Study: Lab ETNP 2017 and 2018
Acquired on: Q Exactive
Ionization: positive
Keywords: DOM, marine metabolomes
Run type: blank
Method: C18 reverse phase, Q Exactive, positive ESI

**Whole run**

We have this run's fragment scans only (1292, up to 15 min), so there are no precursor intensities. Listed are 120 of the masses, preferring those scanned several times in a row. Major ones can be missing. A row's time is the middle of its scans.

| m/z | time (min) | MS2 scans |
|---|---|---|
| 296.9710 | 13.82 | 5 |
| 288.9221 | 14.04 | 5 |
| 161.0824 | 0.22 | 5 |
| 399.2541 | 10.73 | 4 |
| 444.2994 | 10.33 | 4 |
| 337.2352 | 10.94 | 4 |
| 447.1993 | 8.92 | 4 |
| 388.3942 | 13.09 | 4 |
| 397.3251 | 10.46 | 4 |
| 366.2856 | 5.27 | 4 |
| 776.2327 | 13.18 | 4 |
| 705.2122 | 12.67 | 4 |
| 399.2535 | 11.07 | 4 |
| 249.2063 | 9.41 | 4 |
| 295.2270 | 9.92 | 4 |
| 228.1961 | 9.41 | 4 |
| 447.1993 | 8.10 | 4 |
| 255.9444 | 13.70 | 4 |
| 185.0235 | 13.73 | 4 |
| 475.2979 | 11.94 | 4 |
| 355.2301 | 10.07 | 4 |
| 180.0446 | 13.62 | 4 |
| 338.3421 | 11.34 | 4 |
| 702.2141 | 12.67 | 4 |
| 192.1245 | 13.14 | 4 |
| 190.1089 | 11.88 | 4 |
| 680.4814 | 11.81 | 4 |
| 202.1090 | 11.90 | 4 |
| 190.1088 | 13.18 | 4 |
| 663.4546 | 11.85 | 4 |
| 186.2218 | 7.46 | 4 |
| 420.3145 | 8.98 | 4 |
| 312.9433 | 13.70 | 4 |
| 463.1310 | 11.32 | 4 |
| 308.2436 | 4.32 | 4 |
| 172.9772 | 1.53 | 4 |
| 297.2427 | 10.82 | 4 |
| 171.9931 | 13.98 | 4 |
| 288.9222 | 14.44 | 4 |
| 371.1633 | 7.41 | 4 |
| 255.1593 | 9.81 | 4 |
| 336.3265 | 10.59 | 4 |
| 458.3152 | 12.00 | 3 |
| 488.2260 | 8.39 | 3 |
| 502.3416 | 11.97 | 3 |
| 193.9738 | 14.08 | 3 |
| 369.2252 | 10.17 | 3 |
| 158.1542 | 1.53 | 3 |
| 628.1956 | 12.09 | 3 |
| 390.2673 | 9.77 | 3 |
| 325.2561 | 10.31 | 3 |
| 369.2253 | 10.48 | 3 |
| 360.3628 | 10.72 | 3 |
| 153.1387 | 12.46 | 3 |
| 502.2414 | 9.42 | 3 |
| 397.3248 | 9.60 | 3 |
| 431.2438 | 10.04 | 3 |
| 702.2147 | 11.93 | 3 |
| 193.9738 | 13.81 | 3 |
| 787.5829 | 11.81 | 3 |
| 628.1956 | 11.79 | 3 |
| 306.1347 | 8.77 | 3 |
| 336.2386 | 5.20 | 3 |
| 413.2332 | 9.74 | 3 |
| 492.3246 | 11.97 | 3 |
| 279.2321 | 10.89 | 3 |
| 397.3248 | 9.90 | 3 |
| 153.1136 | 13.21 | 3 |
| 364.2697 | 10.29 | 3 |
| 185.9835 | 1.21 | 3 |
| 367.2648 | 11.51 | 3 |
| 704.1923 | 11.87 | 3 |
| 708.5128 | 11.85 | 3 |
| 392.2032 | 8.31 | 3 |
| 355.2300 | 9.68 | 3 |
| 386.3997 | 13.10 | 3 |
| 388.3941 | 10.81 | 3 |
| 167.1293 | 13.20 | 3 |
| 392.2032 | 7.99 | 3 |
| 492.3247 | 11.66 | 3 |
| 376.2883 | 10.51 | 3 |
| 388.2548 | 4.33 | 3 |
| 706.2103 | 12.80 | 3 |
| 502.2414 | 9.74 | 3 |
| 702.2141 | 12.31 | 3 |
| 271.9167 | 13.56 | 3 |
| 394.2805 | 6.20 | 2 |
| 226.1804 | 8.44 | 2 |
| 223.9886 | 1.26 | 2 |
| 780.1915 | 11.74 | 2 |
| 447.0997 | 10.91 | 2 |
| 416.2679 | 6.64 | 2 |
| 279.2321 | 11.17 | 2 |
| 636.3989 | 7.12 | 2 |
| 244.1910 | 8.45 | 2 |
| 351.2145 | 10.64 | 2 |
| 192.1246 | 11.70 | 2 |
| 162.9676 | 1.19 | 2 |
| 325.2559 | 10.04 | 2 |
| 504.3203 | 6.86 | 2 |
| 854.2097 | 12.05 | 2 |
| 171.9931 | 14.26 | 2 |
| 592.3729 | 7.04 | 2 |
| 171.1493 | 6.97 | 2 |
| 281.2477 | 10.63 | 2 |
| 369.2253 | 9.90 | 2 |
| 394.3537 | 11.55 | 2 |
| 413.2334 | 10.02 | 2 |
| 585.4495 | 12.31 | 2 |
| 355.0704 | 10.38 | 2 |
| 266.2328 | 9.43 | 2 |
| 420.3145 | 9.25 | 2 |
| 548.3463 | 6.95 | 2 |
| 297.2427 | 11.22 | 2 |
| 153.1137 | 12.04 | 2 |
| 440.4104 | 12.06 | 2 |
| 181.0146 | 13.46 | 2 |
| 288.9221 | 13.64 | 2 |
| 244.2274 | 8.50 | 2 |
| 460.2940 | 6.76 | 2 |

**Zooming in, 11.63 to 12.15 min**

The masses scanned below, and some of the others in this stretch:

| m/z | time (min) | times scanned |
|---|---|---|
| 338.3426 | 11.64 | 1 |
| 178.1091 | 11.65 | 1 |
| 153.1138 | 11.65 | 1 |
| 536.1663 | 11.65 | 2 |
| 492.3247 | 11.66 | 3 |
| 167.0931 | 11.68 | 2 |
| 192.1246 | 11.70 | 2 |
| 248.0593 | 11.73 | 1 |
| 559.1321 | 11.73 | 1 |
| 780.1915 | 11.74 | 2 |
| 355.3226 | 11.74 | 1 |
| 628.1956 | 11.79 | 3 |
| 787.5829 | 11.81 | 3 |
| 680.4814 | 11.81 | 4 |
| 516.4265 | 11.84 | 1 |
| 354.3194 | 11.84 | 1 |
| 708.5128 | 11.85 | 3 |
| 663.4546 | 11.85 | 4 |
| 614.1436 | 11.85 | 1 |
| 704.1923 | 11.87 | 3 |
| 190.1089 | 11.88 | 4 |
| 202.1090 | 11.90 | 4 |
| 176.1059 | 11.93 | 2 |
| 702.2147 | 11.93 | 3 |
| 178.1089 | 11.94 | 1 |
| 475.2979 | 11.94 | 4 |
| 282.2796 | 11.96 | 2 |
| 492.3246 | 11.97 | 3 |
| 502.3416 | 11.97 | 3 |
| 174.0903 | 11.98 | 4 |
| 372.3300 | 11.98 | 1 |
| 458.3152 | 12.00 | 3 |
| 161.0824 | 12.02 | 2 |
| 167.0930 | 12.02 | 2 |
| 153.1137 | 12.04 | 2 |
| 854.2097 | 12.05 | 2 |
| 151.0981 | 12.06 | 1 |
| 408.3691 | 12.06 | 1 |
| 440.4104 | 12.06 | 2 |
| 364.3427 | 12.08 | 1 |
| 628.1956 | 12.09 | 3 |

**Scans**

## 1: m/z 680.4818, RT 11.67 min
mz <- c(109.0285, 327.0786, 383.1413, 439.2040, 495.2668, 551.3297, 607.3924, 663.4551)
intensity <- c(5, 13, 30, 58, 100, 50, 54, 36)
[M+NH4]+ of C42H63O4P, probably Tris(2,4-di-tert-butylphenyl)phosphate, CC(C)(C)c1ccc(OP(=O)(Oc2ccc(C(C)(C)C)cc2C(C)(C)C)Oc2ccc(C(C)(C)C)cc2C(C)(C)C)c(C(C)(C)C)c1. (p = 0.84). Class: Organic phosphoric acids and derivatives.
Ranked candidates for C42H63O4P [M+NH4]+:
84% Tris(2,4-di-tert-butylphenyl)phosphate, CC(C)(C)c1ccc(OP(=O)(Oc2ccc(C(C)(C)C)cc2C(C)(C)C)Oc2ccc(C(C)(C)C)cc2C(C)(C)C)c(C(C)(C)C)c1
16% something else
Annotated peaks:
327.0786 C18H16O4P+
383.1413 C22H24O4P+
439.2040 C26H32O4P+
495.2668 C30H40O4P+ loss of C12H27N
551.3297 C34H48O4P+ loss of C8H19N
607.3924 C38H56O4P+ loss of C4H11N
663.4551 C42H64O4P+ loss of NH3

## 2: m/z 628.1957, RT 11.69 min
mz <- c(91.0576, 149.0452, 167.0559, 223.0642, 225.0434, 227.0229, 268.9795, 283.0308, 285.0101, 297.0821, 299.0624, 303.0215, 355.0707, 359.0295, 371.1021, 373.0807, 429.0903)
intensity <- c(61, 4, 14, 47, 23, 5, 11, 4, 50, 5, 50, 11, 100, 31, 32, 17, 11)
Likely siloxane background ion. (p = 0.95)

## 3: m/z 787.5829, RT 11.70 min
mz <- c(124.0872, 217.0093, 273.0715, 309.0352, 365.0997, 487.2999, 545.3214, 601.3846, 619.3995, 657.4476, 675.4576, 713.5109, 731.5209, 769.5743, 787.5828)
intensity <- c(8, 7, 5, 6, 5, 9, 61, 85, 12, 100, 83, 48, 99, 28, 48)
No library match. No formula scored well. Precursor loses H2O to 769.5743, C4H8 to 731.5209. Low-mass fragments fit 124.0872 C6H10N3+.

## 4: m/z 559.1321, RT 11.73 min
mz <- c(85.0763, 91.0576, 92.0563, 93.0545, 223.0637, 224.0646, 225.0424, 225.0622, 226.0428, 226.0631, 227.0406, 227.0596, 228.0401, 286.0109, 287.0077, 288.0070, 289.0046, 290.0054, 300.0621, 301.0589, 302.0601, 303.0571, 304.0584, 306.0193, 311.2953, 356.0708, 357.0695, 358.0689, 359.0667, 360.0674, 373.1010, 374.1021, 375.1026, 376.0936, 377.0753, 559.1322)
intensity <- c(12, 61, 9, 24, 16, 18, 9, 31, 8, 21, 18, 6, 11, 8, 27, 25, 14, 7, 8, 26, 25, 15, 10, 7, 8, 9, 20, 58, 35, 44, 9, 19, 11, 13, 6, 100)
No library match. No formula scored well. Low-mass fragments fit 93.0545 C3H9O3+, 85.0763 C4H9N2+.

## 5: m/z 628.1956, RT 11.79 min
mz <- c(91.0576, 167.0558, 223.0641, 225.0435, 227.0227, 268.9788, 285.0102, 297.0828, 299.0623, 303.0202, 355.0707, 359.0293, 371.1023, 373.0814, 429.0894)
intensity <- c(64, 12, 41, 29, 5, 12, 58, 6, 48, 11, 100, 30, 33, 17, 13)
Likely siloxane background ion. (p = 0.95)

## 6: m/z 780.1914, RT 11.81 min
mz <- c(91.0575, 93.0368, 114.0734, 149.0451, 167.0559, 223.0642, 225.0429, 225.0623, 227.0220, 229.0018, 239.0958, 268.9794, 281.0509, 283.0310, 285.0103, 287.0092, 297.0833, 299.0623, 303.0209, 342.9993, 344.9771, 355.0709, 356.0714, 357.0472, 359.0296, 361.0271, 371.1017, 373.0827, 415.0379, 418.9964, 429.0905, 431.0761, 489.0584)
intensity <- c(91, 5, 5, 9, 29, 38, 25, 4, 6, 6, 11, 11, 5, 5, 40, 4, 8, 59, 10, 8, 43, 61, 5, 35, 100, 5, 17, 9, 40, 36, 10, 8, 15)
Likely siloxane background ion. (p = 0.95)

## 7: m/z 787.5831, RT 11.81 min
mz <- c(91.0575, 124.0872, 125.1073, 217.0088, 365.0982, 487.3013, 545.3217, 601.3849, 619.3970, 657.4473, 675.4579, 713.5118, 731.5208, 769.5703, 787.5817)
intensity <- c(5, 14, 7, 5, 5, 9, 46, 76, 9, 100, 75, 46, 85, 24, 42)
Best ion formula, uncertain: C46H84KO7+. Another ion of the same compound would help confirm this. (p = 0.52).
Annotated peaks:
601.3849 C34H58KO6+ loss of C12H26O
619.3970 C34H60KO7+ loss of C12H24
657.4473 C38H66KO6+ loss of C8H18O
675.4579 C38H68KO7+ loss of C8H16
713.5118 C42H74KO6+ loss of C4H10O
731.5208 C42H76KO7+ loss of C4H8
787.5817 C46H84KO7+ (precursor)

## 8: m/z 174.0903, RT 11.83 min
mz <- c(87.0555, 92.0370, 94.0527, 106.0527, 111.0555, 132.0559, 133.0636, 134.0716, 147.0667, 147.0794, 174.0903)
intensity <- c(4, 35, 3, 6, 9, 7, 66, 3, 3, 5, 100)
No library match. No formula scored well. Low-mass fragments fit 132.0559 C7H6N3+.

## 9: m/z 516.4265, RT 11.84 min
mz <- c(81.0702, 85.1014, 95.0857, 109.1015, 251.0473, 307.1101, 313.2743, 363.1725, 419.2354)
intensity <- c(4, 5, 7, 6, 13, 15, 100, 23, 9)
Best ion formula, uncertain: C29H58NO6+. (p = 0.75).
Annotated peaks:
81.0702 C6H9+
85.1014 C6H13+
95.0857 C7H11+
109.1015 C8H13+
313.2743 C19H37O3+

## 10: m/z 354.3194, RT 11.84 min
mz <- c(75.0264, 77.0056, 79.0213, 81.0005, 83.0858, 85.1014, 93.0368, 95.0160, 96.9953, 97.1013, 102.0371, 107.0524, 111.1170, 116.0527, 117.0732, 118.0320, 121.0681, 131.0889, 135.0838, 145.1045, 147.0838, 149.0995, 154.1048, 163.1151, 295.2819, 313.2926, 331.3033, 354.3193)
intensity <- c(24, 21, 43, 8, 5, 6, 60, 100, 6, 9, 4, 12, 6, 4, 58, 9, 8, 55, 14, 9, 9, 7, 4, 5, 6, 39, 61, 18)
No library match. No formula scored well. Low-mass fragments fit 111.1170 C8H15+, 97.1013 C7H13+, 85.1014 C6H13+, 83.0858 C6H11+.

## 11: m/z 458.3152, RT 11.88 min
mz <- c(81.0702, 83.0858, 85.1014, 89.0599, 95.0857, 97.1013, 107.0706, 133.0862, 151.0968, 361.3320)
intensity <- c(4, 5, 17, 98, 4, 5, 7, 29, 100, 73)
Tentatively 2-[2-(2-pentadecoxyethoxy)ethoxy]ethyl hydrogen sulfate, CCCCCCCCCCCCCCCOCCOCCOCCOS(=O)(=O)O or a related isomer (C21H44O7S, [M+NH4]+). (p = 0.70). Class: Organic sulfuric acids and derivatives.
Annotated peaks:
81.0702 C6H9+
83.0858 C6H11+
85.1014 C6H13+
89.0599 C4H9O2+
95.0857 C7H11+
97.1013 C7H13+
107.0706 C4H11O3+
133.0862 C6H13O3+
151.0968 C6H15O4+
361.3320 C21H45O4+ loss of H3NO3S

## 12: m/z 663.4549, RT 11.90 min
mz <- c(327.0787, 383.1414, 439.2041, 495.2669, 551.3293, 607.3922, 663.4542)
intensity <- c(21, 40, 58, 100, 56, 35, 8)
This mass peaks at the same time as that of scan 1, and the two masses fit one molecule, C42H63O4P, as [M+NH4]+ there and [M+H]+ here. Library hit: Tris(2,4-di-tert-butylphenyl)phosphate; C42H63O4P; [M+H]+; CC(C)(C)c1ccc(OP(=O)(Oc2ccc(C(C)(C)C)cc2C(C)(C)C)Oc2ccc(C(C)(C)C)cc2C(C)(C)C)c(C(C)(C)C)c1. Belongs to Organic acids and derivatives > Organic phosphoric acids and derivatives.
Annotated peaks:
383.1414 C22H24O4P+
439.2041 C26H32O4P+
495.2669 C30H40O4P+ loss of C12H24
551.3293 C34H48O4P+ loss of C8H16
607.3922 C38H56O4P+ loss of C4H8
663.4542 C42H64O4P+ (precursor)

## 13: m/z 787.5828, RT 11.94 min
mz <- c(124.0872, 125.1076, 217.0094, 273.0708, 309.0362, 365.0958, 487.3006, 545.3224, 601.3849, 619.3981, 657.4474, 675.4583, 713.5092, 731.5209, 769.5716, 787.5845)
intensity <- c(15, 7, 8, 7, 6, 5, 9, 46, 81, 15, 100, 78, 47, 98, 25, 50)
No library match. No formula scored well. Precursor loses H2O to 769.5716, C4H8 to 731.5209. Low-mass fragments fit 125.1076 C7H13N2+.

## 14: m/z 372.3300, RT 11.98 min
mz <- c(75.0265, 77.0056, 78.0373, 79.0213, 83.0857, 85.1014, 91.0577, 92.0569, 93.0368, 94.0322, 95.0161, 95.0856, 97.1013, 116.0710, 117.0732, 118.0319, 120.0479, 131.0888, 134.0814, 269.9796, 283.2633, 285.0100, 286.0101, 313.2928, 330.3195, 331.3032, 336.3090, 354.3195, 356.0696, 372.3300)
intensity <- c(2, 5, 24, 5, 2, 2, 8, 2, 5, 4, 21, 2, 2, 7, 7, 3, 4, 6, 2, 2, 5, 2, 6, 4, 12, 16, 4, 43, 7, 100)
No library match. No formula scored well. Precursor loses H2O to 354.3195, C2H2O to 330.3195. Low-mass fragments fit 116.0710 C5H10NO2+.

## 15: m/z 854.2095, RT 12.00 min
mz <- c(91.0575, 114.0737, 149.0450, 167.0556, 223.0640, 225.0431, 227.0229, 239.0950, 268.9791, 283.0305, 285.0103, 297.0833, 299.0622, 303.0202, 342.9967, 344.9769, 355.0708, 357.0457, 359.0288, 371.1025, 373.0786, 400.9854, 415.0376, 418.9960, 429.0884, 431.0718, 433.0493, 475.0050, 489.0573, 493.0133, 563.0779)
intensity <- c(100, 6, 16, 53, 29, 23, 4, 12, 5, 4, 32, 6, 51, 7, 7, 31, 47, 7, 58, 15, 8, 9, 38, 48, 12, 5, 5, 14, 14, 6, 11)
Likely siloxane background ion. (p = 0.95)

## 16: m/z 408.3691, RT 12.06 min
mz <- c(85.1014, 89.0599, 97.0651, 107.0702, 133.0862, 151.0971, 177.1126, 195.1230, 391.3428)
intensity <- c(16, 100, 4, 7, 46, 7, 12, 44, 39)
Tentatively 2-[2-[2-(2-tetradecoxyethoxy)ethoxy]ethoxy]ethanol, CCCCCCCCCCCCCCOCCOCCOCCOCCO or a related isomer (C22H46O5, [M+NH4]+). (p = 0.68). Class: Organooxygen compounds.
Annotated peaks:
85.1014 C6H13+
97.0651 C6H9O+
107.0702 C4H11O3+
151.0971 C6H15O4+
195.1230 C8H19O5+
391.3428 C22H47O5+ loss of NH3

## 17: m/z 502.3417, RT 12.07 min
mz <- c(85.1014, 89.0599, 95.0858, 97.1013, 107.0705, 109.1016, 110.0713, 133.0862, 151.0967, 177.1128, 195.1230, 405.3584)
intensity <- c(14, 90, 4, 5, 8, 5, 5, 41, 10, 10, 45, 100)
Tentatively CCCCCCCCCCCCCCCOCCOCCOCCOCCOS(=O)(=O)O or a related isomer (C23H48O8S, [M+NH4]+). (p = 0.63). Class: Organic sulfuric acids and derivatives.
Annotated peaks:
85.1014 C6H13+
89.0599 C4H9O2+
95.0858 C7H11+
97.1013 C7H13+
107.0705 C4H11O3+
109.1016 C8H13+
133.0862 C6H13O3+
151.0967 C6H15O4+
177.1128 C8H17O4+
195.1230 C8H19O5+
405.3584 C23H49O5+ loss of H3NO3S

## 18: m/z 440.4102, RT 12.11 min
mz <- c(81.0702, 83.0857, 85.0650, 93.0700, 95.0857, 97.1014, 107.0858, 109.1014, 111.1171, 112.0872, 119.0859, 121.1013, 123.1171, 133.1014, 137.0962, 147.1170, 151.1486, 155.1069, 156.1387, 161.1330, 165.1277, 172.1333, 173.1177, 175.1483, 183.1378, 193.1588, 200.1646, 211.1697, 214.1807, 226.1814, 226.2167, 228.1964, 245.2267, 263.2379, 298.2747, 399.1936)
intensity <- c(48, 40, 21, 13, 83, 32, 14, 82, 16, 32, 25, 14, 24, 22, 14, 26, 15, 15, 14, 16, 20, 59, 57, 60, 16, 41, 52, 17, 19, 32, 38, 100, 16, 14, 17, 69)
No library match. Candidate ion formulas, none certain: C27H54NO3+ 0.82. The first would be C27H53NO3 as [M+H]+. Assuming C27H54NO3+: assigned ions: 298.2747 C18H36NO2+, 228.1964 C13H26NO2+, 226.2167 C14H28NO+, 226.1814 C13H24NO2+, 214.1807 C12H24NO2+, 211.1697 C13H23O2+, 200.1646 C11H22NO2+, 193.1588 C13H21O+, 183.1378 C11H19O2+, 175.1483 C13H19+, 173.1177 C9H17O3+, 172.1333 C9H18NO2+, 165.1277 C11H17O+, 161.1330 C12H17+, 156.1387 C9H18NO+, 155.1069 C9H15O2+, 151.1486 C11H19+, 147.1170 C11H15+, 137.0962 C9H13O+, 133.1014 C10H13+, 123.1171 C9H15+, 121.1013 C9H13+, 119.0859 C9H11+, 111.1171 C8H15+, 109.1014 C8H13+, 107.0858 C8H11+, 97.1014 C7H13+, 95.0857 C7H11+, 93.0700 C7H9+, 85.0650 C5H9O+, 83.0857 C6H11+, 81.0702 C6H9+.

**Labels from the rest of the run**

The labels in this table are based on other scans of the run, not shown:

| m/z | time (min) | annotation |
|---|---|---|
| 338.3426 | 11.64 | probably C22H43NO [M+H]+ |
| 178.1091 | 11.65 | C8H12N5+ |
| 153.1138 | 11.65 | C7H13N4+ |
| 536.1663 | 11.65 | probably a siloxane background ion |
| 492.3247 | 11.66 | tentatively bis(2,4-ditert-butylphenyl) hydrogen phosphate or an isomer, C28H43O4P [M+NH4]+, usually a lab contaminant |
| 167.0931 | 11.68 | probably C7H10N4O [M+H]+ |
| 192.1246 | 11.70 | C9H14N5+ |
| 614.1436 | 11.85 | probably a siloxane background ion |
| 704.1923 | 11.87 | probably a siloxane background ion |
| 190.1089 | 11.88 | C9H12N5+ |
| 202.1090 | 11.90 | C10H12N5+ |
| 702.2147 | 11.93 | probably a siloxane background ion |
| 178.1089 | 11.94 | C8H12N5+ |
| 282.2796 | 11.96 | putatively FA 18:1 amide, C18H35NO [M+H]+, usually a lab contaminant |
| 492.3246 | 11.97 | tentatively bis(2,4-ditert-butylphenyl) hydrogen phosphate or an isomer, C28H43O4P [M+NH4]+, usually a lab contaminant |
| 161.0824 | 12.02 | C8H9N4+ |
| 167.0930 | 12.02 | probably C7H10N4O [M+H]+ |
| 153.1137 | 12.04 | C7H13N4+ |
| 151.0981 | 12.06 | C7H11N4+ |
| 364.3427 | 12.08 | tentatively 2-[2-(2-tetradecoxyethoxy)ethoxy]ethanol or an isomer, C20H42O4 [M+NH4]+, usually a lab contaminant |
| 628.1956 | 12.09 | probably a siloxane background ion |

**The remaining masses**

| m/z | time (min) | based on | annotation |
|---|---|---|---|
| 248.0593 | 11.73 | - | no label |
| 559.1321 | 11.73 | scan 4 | no label |
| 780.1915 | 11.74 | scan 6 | probably a siloxane background ion |
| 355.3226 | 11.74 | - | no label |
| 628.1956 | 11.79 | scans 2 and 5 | probably a siloxane background ion |
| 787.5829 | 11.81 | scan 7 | tentatively C46H84KO7+ |
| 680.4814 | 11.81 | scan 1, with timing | probably [M+NH4]+ of the molecule that gives 663.4546 (putatively Tris(2,4-di-tert-butylphenyl)phosphate), usually a lab contaminant |
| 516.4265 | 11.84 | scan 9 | tentatively C29H58NO6+ |
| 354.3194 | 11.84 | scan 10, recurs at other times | no label (perhaps background, or a peak's tail) |
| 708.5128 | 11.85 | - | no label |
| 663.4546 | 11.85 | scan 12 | putatively Tris(2,4-di-tert-butylphenyl)phosphate, C42H63O4P [M+H]+, usually a lab contaminant |
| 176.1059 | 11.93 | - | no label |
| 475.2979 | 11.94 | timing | probably [M+H]+ of the molecule that gives 492.3246 (C28H43O4P), usually a lab contaminant |
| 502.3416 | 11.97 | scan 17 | tentatively CCCCCCCCCCCCCCCOCCOCCOCCOCCOS(=O)(=O)O or an isomer, C23H48O8S [M+NH4]+, usually a lab contaminant |
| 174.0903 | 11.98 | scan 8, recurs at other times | no label (perhaps background, or a peak's tail) |
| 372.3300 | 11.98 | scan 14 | no label |
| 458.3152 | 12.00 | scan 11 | tentatively 2-[2-(2-pentadecoxyethoxy)ethoxy]ethyl hydrogen sulfate or an isomer, C21H44O7S [M+NH4]+, usually a lab contaminant |
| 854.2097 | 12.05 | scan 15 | probably a siloxane background ion |
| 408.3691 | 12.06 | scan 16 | tentatively 2-[2-[2-(2-tetradecoxyethoxy)ethoxy]ethoxy]ethanol or an isomer, C22H46O5 [M+NH4]+, usually a lab contaminant |
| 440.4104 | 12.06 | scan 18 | no label |

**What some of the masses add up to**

- At 11.85 min, 2 masses probably come from one molecule, putatively Tris(2,4-di-tert-butylphenyl)phosphate (C42H63O4P), usually a lab contaminant: 663.4546 [M+H]+ and 680.4814 [M+NH4]+.
- At 11.97 min, 2 masses probably come from one molecule, tentatively bis(2,4-ditert-butylphenyl) hydrogen phosphate or an isomer (C28H43O4P), usually a lab contaminant: 492.3246 [M+NH4]+ and 475.2979 [M+H]+.